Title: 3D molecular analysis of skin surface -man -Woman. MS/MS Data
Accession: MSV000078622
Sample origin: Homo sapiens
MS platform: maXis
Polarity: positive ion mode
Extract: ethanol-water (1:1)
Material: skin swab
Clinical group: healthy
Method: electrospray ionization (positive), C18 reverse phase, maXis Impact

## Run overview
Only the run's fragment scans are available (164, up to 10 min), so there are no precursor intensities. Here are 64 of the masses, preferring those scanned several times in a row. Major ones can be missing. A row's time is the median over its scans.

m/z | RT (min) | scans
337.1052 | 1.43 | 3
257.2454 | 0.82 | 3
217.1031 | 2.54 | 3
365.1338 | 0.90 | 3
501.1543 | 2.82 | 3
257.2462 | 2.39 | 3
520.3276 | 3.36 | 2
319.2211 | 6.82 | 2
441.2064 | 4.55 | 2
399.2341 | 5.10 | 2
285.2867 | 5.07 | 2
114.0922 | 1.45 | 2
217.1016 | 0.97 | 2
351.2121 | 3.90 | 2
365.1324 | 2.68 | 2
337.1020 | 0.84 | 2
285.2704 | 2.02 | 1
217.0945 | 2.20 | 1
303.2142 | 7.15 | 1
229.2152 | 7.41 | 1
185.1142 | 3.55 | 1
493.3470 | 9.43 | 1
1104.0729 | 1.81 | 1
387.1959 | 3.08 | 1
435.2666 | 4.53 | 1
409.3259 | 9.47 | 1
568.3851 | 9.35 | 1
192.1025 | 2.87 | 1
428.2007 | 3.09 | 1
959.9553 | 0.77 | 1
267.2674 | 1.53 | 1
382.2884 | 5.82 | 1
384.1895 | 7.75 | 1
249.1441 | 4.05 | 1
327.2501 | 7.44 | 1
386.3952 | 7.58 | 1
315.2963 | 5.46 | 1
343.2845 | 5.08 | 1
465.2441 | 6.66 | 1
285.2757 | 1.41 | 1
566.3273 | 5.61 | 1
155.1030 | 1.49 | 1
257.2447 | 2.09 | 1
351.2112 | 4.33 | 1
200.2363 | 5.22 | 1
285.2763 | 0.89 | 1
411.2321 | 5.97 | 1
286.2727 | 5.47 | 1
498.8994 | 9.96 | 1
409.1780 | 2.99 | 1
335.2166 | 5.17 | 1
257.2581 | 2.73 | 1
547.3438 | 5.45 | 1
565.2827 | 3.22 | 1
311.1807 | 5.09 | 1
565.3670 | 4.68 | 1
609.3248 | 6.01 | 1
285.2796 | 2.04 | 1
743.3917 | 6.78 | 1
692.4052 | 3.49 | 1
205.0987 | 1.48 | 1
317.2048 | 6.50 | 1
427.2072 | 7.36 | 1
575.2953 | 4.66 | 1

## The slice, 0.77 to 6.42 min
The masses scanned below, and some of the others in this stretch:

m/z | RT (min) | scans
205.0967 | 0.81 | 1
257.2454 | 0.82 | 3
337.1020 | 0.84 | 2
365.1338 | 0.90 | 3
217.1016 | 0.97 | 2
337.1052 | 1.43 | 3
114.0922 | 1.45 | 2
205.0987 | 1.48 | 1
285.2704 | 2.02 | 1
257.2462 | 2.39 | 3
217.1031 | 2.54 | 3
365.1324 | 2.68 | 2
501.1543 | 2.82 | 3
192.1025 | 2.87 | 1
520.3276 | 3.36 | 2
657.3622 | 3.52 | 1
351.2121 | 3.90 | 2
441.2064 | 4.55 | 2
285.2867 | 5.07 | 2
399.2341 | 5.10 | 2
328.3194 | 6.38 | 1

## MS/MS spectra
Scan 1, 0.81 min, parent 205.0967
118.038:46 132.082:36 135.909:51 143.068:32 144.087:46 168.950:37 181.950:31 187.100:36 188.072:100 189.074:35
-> Tentative composition C11H13N2O2+. Some main peaks are unassigned, so the spectrum may be mixed.

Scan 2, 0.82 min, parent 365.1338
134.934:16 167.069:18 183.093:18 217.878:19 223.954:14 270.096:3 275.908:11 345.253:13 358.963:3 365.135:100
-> The ion is C20H22NaO5+. Another ion of the same compound would help confirm this.

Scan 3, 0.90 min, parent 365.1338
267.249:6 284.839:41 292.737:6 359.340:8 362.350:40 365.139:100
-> Tentative composition C20H22NaO5+. Another ion of the same compound would help confirm this.

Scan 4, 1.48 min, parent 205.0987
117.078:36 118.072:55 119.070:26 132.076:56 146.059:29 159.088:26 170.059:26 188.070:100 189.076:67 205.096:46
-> The ion is C11H13N2O2+. Some main peaks are unassigned, so the spectrum may be mixed.

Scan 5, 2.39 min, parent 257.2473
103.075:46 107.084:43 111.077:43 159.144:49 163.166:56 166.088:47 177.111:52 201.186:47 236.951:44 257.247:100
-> Tentative composition C16H33O2+. Some main peaks are unassigned, so the spectrum may be mixed.

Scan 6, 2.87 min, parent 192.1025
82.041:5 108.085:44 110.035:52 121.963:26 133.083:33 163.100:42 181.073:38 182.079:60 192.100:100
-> Tentative composition C11H14NO2+. Possibly formed in the source.

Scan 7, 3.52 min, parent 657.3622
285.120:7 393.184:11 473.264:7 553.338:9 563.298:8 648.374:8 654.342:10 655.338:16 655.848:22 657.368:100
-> Tentative composition C28H58NaO15+. Another ion of the same compound would help confirm this.

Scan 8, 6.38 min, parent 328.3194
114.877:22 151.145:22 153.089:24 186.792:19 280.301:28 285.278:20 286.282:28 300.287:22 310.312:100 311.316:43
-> Tentative composition C20H42NO2+. Some main peaks are unassigned, so the spectrum may be mixed.

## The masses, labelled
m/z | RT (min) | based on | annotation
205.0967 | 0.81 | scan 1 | tentatively C11H13N2O2+ (the spectrum may be mixed)
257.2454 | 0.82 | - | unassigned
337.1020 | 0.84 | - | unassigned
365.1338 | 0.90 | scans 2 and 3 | probably C20H22NaO5+
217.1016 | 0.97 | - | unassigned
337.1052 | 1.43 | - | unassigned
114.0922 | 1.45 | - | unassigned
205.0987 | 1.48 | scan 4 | probably C11H13N2O2+ (the spectrum may be mixed)
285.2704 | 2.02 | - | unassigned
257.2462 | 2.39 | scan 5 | tentatively C16H33O2+ (the spectrum may be mixed)
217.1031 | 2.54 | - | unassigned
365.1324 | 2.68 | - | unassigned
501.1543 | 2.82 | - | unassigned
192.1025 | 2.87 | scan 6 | tentatively C11H14NO2+
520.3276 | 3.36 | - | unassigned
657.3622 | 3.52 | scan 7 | tentatively C28H58NaO15+
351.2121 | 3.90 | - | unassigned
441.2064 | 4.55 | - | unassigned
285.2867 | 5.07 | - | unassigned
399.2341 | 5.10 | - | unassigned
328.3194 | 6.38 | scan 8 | tentatively C20H42NO2+ (the spectrum may be mixed)